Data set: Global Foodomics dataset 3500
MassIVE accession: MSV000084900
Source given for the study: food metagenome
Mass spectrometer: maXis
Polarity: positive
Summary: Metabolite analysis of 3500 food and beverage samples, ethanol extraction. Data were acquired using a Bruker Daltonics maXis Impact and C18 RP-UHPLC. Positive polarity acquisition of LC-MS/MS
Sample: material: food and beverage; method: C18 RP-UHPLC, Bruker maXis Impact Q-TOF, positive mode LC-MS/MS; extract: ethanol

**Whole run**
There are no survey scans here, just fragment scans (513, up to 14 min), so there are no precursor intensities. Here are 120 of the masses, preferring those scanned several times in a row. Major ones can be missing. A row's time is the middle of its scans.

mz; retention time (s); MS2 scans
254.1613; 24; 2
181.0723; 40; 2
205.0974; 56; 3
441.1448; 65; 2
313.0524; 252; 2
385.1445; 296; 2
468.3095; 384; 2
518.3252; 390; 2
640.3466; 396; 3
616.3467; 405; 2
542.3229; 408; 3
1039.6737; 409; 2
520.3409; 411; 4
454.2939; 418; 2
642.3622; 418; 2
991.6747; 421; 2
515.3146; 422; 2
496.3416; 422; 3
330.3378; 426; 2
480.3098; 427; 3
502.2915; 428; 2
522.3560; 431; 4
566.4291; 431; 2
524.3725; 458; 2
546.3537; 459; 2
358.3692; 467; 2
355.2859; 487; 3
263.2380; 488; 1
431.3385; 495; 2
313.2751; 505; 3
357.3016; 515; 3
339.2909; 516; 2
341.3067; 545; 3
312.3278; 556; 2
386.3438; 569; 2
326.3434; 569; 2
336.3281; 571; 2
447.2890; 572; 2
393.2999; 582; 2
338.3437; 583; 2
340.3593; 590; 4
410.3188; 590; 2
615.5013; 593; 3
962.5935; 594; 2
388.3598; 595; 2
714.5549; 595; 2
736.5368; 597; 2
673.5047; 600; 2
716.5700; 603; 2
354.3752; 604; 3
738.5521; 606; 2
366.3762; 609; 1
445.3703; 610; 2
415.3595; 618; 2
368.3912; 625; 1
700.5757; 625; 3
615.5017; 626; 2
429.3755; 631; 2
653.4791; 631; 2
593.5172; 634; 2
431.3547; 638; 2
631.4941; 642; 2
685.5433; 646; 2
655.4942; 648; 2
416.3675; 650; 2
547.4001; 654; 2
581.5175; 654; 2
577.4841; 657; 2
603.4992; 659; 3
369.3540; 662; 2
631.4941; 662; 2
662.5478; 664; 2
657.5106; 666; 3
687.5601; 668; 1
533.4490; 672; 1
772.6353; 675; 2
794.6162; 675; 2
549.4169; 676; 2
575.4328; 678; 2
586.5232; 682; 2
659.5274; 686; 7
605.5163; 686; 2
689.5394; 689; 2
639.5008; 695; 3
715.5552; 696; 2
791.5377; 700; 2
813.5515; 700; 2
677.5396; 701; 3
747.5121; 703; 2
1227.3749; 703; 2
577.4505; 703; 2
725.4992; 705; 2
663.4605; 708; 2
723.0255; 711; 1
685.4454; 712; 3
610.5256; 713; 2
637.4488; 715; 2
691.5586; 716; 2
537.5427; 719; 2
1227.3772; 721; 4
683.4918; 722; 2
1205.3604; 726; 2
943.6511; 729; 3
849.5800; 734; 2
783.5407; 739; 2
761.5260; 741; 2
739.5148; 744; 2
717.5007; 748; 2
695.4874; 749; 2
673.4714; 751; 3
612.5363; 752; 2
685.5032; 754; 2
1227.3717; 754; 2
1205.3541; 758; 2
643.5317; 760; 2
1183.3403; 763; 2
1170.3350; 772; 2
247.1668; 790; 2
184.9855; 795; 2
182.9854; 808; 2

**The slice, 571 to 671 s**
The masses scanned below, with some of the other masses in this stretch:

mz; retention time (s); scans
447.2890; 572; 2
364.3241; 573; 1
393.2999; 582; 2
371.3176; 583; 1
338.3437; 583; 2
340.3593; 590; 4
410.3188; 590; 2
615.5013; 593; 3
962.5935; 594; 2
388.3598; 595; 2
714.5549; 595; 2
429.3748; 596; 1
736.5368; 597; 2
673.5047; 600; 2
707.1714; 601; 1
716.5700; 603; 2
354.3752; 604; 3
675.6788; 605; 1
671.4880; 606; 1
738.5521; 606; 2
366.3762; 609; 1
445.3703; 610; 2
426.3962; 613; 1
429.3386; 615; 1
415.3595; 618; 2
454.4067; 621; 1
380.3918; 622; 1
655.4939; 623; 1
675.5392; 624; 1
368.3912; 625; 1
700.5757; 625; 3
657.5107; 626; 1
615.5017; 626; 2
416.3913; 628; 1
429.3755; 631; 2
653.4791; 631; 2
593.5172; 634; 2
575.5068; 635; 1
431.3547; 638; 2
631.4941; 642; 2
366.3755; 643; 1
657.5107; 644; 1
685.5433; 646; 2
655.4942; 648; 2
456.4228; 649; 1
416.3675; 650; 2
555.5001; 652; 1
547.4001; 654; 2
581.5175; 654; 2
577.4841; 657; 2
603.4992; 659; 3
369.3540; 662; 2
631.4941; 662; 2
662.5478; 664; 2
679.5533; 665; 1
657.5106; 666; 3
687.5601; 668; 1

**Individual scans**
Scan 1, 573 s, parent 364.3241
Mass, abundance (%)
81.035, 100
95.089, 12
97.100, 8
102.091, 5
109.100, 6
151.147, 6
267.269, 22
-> Ion formula probably C23H42NO2+.
Assigned peaks:
- 81.035 C5H5O+
- 102.091 C5H12NO+
- 109.100 C8H13+
- 267.269 C18H35O+ loss of C5H7NO

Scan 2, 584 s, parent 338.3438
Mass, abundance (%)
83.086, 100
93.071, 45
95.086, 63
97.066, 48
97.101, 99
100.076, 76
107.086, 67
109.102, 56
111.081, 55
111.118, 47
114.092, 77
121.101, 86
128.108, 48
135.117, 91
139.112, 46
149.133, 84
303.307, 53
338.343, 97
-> [M+H]+ of FA 22:1 amide, C22H43NO; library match, given at the level the spectrum supports. Compound class: fatty acid amide.
Assigned peaks:
- 83.086 C6H11+
- 93.071 C7H9+
- 95.086 C7H11+
- 97.066 C6H9O+
- 97.101 C7H13+
- 100.076 C5H10NO+
- 107.086 C8H11+
- 109.102 C8H13+
- 111.081 C7H11O+
- 111.118 C8H15+
- 114.092 C6H12NO+
- 121.101 C9H13+
- 128.108 C7H14NO+
- 135.117 C10H15+
- 139.112 C9H15O+ loss of C13H29N
- 149.133 C11H17+
- 303.307 C22H39+ loss of H2O + NH3
- 338.343 C22H44NO+ (precursor)

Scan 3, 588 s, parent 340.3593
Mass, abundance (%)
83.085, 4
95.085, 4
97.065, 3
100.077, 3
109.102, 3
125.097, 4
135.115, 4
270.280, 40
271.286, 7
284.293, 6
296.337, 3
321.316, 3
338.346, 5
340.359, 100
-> Ion formula C22H46NO+; adduct and structure open.
Assigned peaks:
- 83.085 C6H11+
- 95.085 C7H11+
- 97.065 C6H9O+
- 109.102 C8H13+
- 125.097 C8H13O+
- 270.280 C17H36NO+ loss of C5H10
- 284.293 C18H38NO+ loss of C4H8
- 340.359 C22H46NO+ (precursor)

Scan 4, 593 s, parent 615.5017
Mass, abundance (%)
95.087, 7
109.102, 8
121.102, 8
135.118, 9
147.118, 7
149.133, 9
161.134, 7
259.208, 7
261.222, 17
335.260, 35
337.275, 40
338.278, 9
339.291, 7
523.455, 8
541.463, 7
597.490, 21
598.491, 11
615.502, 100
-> Ion formula probably C39H67O5+.
Assigned peaks:
- 95.087 C7H11+
- 109.102 C8H13+
- 121.102 C9H13+
- 135.118 C10H15+
- 147.118 C11H15+
- 149.133 C11H17+
- 161.134 C12H17+
- 259.208 C18H27O+
- 261.222 C18H29O+
- 335.260 C21H35O3+
- 337.275 C21H37O3+
- 339.291 C21H39O3+
- 523.455 C36H59O2+ loss of C3H8O3
- 541.463 C36H61O3+ loss of C3H6O2
- 597.490 C39H65O4+ loss of H2O
- 615.502 C39H67O5+ (precursor)

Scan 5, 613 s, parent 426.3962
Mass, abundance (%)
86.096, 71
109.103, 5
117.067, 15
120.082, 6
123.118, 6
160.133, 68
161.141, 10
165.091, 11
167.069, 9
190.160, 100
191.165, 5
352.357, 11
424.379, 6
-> Best formula C26H51NO3 as [M+H]+; not identified further.
Assigned peaks:
- 86.096 C5H12N+
- 123.118 C9H15+
- 160.133 C8H18NO2+
- 165.091 C10H13O2+
- 190.160 C13H20N+
- 352.357 C23H46NO+ loss of C3H6O2

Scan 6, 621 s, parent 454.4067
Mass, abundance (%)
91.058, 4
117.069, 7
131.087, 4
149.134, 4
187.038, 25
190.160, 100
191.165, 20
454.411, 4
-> Ranked ion formulas (unconfirmed): C31H52NO+, score 0.09.

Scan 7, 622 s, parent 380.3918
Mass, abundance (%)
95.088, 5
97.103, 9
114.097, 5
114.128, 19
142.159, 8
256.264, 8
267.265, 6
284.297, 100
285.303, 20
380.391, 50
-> Ion formula C25H50NO+; adduct and structure open.
Assigned peaks:
- 114.128 C7H16N+
- 142.159 C9H20N+
- 256.264 C16H34NO+ loss of C9H16
- 284.297 C18H38NO+ loss of C7H12
- 380.391 C25H50NO+ (precursor)

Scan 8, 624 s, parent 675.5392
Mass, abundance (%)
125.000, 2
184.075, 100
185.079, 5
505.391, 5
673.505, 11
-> Likely formula C37H75N2O6P ([M+H]+, ion C37H76N2O6P+).
Assigned peaks:
- 184.075 C5H15NO4P+

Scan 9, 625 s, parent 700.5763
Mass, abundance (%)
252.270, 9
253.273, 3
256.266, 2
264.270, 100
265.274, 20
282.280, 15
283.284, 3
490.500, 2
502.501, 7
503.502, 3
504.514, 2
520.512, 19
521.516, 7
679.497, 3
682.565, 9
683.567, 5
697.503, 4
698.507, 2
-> HexCer 18:1;O2/16:0, C40H77NO8, [M+H]+; hexosylceramide by its class-specific fragments.
Assigned peaks:
- 252.270 C17H34N+
- 264.270 C18H34N+
- 282.280 C18H36NO+
- 502.501 C34H64NO+ loss of C6H14O7
- 520.512 C34H66NO2+ loss of C6H12O6
- 682.565 C40H76NO7+ loss of H2O

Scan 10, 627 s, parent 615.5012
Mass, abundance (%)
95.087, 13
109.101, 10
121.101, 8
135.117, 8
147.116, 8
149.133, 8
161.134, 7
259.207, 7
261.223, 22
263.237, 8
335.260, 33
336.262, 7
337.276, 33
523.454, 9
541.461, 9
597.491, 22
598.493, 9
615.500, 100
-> Ion formula C39H67O5+; adduct and structure open. Class: Glycerolipids.
Assigned peaks:
- 95.087 C7H11+
- 109.101 C8H13+
- 121.101 C9H13+
- 135.117 C10H15+
- 147.116 C11H15+
- 149.133 C11H17+
- 161.134 C12H17+
- 259.207 C18H27O+
- 261.223 C18H29O+
- 263.237 C18H31O+
- 335.260 C21H35O3+
- 337.276 C21H37O3+
- 523.454 C36H59O2+ loss of C3H8O3
- 541.461 C36H61O3+ loss of C3H6O2
- 597.491 C39H65O4+ loss of H2O
- 615.500 C39H67O5+ (precursor)

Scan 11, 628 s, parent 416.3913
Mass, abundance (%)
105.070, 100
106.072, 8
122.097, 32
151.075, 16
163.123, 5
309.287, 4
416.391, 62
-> Likely formula C28H49NO ([M+H]+, ion C28H50NO+).
Chance of each structure for C28H49NO [M+H]+:
- 17% CCCCCCCCCCCCCCCCCCCC(=O)NCCc1ccccc1 (in silico)
- 83% other
Assigned peaks:
- 105.070 C8H9+
- 122.097 C8H12N+
- 416.391 C28H50NO+ (precursor)

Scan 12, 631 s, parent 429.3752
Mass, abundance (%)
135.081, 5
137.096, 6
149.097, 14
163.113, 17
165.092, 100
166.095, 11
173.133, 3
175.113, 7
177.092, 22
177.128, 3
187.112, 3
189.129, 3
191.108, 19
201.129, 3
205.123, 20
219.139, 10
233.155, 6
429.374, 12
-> Ion formula C29H49O2+; adduct and structure open. Class: Prenol lipids.
Assigned peaks:
- 135.081 C9H11O+
- 137.096 C9H13O+
- 149.097 C10H13O+
- 163.113 C11H15O+
- 165.092 C10H13O2+
- 175.113 C12H15O+
- 177.092 C11H13O2+
- 191.108 C12H15O2+
- 205.123 C13H17O2+
- 219.139 C14H19O2+
- 233.155 C15H21O2+ loss of C14H28
- 429.374 C29H49O2+ (precursor)

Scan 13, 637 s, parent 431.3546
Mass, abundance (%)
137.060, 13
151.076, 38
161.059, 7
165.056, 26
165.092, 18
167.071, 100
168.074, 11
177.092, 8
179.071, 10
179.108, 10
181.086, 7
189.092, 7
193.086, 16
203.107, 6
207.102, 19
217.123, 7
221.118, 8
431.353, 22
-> Ion formula probably C28H47O3+.
Assigned peaks:
- 137.060 C8H9O2+
- 151.076 C9H11O2+
- 165.056 C9H9O3+
- 165.092 C10H13O2+
- 167.071 C9H11O3+
- 177.092 C11H13O2+
- 179.071 C10H11O3+
- 179.108 C11H15O2+
- 181.086 C10H13O3+
- 189.092 C12H13O2+
- 193.086 C11H13O3+
- 203.107 C13H15O2+
- 207.102 C12H15O3+
- 217.123 C14H17O2+
- 221.118 C13H17O3+
- 431.353 C28H47O3+ (precursor)

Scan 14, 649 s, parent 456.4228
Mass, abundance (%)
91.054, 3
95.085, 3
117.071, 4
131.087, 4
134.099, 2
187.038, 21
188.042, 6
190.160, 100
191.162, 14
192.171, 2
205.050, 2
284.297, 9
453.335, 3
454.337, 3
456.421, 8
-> Ranked ion formulas (unconfirmed): C31H54NO+, score 0.83. The first would be C31H53NO as [M+H]+. Under C31H54NO+: assigned ions: 284.297 C18H38NO+, 190.160 C13H20N+.

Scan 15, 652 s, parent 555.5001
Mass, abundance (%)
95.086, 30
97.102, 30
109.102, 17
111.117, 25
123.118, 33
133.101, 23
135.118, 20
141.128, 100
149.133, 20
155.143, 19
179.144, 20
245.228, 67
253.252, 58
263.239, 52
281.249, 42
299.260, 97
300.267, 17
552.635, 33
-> Ion formula probably C34H67O5+.
Assigned peaks:
- 95.086 C7H11+
- 97.102 C7H13+
- 109.102 C8H13+
- 111.117 C8H15+
- 123.118 C9H15+
- 133.101 C10H13+
- 135.118 C10H15+
- 141.128 C9H17O+
- 149.133 C11H17+
- 155.143 C10H19O+
- 179.144 C12H19O+
- 245.228 C18H29+
- 253.252 C17H33O+
- 263.239 C18H31O+
- 281.249 C18H33O2+
- 299.260 C18H35O3+

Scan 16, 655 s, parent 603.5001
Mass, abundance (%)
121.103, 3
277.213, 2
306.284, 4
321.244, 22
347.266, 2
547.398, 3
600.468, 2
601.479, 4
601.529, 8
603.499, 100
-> Ion formula probably C36H68NaO5+. This scan alone may not settle the call.

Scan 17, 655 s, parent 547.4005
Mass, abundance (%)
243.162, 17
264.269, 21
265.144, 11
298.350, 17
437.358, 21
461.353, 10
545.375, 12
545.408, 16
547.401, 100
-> Ion formula C31H56NaO6+; adduct and structure open. This scan alone may not settle the call.

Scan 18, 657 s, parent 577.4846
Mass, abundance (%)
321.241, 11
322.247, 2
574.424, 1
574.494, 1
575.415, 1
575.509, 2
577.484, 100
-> Ion formula probably C36H65O5+. This scan alone may not settle the call.
Assigned peaks:
- 321.241 C20H33O3+
- 577.484 C36H65O5+ (precursor)

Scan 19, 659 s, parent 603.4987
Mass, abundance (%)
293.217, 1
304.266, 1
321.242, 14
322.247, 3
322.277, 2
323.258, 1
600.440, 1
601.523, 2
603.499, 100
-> Ion formula probably C36H68NaO5+.
Chance of each structure for C36H68O5 [M+Na]+:
- 17% [(Z,12R)-12-hydroxyoctadec-9-enoyl] 12-hydroxyoctadecanoate, CCCCCCC(O)CC=CCCCCCCCC(=O)OC(=O)CCCCCCCCCCC(O)CCCCCC
- 9% 12-(12-hydroxyoctadecanoyloxy)octadec-9-enoic acid, CCCCCCC(O)CCCCCCCCCCC(=O)OC(CC=CCCCCCCCC(=O)O)CCCCCC
- 74% other

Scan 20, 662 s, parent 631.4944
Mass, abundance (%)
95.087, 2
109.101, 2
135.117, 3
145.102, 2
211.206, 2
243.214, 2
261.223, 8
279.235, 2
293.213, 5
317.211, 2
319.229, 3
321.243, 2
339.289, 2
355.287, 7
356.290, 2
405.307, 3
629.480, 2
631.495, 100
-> Ion formula probably C39H67O6+.
Assigned peaks:
- 109.101 C8H13+
- 135.117 C10H15+
- 145.102 C11H13+
- 211.206 C14H27O+
- 261.223 C18H29O+
- 293.213 C18H29O3+
- 317.211 C20H29O3+
- 319.229 C20H31O3+
- 321.243 C20H33O3+
- 339.289 C21H39O3+
- 355.287 C21H39O4+
- 631.495 C39H67O6+ (precursor)

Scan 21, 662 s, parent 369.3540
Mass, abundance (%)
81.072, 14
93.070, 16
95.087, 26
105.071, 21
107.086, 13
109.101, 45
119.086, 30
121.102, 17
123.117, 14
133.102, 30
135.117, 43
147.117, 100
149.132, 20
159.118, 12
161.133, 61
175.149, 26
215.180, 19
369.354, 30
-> Ion formula C27H45+; adduct and structure open. Class: Steroids and steroid derivatives.
Assigned peaks:
- 93.070 C7H9+
- 95.087 C7H11+
- 105.071 C8H9+
- 107.086 C8H11+
- 109.101 C8H13+
- 119.086 C9H11+
- 121.102 C9H13+
- 123.117 C9H15+
- 133.102 C10H13+
- 135.117 C10H15+
- 147.117 C11H15+
- 149.132 C11H17+
- 159.118 C12H15+
- 161.133 C12H17+
- 175.149 C13H19+ loss of C14H26
- 215.180 C16H23+ loss of C11H22
- 369.354 C27H45+ (precursor)

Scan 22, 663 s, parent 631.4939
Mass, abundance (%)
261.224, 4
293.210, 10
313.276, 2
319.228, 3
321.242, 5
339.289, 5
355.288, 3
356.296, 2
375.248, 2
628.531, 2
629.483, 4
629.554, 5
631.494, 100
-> Ion formula probably C37H68NaO6+.
Assigned peaks:
- 261.224 C18H29O+
- 313.276 C19H37O3+
- 355.288 C21H39O4+
- 631.494 C37H68NaO6+ (precursor)

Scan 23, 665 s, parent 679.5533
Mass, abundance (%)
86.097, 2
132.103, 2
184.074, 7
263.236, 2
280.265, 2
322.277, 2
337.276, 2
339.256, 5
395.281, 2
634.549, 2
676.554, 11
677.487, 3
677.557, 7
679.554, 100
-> Small ions: 132.103 C6H14NO2+, 86.097 C5H12N+.

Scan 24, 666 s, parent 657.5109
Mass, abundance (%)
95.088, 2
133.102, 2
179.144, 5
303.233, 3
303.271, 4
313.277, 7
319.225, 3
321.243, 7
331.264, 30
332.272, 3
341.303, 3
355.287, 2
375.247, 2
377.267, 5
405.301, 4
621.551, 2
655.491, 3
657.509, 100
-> Ion formula probably C39H70NaO6+.
Assigned peaks:
- 133.102 C10H13+
- 179.144 C12H19O+
- 303.271 C21H35O+
- 313.277 C19H37O3+
- 341.303 C21H41O3+
- 355.287 C21H39O4+
- 657.509 C39H70NaO6+ (precursor)

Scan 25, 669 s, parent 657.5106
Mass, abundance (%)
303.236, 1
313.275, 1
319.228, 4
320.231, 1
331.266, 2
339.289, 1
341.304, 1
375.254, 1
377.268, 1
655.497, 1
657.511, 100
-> Ion formula probably C39H70NaO6+.
Assigned peaks:
- 313.275 C19H37O3+
- 331.266 C22H35O2+
- 341.304 C21H41O3+
- 657.511 C39H70NaO6+ (precursor)

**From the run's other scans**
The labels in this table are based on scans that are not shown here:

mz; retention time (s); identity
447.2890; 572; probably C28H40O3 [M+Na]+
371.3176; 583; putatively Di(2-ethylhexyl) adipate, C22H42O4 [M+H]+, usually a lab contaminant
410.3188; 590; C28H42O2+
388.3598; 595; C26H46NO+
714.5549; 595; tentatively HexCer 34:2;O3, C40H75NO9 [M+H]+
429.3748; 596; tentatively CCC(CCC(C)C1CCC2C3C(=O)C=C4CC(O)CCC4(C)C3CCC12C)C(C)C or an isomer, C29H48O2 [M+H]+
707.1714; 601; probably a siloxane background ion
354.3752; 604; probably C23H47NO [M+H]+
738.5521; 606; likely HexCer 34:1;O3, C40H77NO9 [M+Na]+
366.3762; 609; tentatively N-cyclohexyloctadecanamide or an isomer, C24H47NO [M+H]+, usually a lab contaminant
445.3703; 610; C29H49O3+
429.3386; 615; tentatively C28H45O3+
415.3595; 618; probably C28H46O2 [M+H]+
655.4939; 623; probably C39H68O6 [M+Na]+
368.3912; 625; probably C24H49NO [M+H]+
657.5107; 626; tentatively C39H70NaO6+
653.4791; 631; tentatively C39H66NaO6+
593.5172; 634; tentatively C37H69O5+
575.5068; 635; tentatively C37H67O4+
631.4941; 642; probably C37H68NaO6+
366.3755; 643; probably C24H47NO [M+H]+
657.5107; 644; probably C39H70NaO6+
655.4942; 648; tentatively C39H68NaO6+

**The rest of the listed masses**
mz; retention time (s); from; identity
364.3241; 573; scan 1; tentatively C23H42NO2+
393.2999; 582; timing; probably [M+Na]+ of the molecule that gives 371.3176 (putatively Di(2-ethylhexyl) adipate), usually a lab contaminant
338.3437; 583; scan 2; putatively FA 22:1 amide, C22H43NO [M+H]+, usually a lab contaminant
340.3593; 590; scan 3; C22H46NO+
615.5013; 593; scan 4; tentatively C39H67O5+
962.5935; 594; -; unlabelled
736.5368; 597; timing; probably [M+Na]+ of the molecule that gives 714.5549 (tentatively HexCer 34:2;O3)
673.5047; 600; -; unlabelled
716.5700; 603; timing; probably [M+H]+ of the molecule that gives 738.5521 (likely HexCer 34:1;O3)
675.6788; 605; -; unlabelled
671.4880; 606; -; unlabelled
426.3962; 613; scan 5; probably C26H51NO3 [M+H]+
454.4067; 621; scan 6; unlabelled
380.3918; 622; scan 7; C25H50NO+
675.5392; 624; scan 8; probably C37H75N2O6P [M+H]+
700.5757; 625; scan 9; HexCer 18:1;O2/16:0, C40H77NO8 [M+H]+
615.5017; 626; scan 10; C39H67O5+
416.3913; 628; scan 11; probably C28H49NO [M+H]+
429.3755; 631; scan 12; C29H49O2+
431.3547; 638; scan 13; tentatively C28H47O3+
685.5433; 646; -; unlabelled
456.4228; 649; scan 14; unlabelled
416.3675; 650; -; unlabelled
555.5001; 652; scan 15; tentatively C34H67O5+
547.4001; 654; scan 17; probably C31H56NaO6+
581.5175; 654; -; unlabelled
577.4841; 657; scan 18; tentatively C36H65O5+
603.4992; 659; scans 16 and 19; tentatively C36H68NaO5+
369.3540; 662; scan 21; C27H45+
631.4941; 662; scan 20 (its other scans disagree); tentatively C39H67O6+
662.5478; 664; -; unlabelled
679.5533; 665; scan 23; unlabelled
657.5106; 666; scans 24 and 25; tentatively C39H70NaO6+
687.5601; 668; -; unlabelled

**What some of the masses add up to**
- At 583 s, 2 masses probably come from one molecule, putatively Di(2-ethylhexyl) adipate (C22H42O4), usually a lab contaminant: 371.3176 [M+H]+ and 393.2999 [M+Na]+.
- At 595 s, 2 masses probably come from one molecule, tentatively HexCer 34:2;O3 (C40H75NO9): 714.5549 [M+H]+ and 736.5368 [M+Na]+.
- At 606 s, 2 masses probably come from one molecule, likely HexCer 34:1;O3 (C40H77NO9): 738.5521 [M+Na]+ and 716.5700 [M+H]+.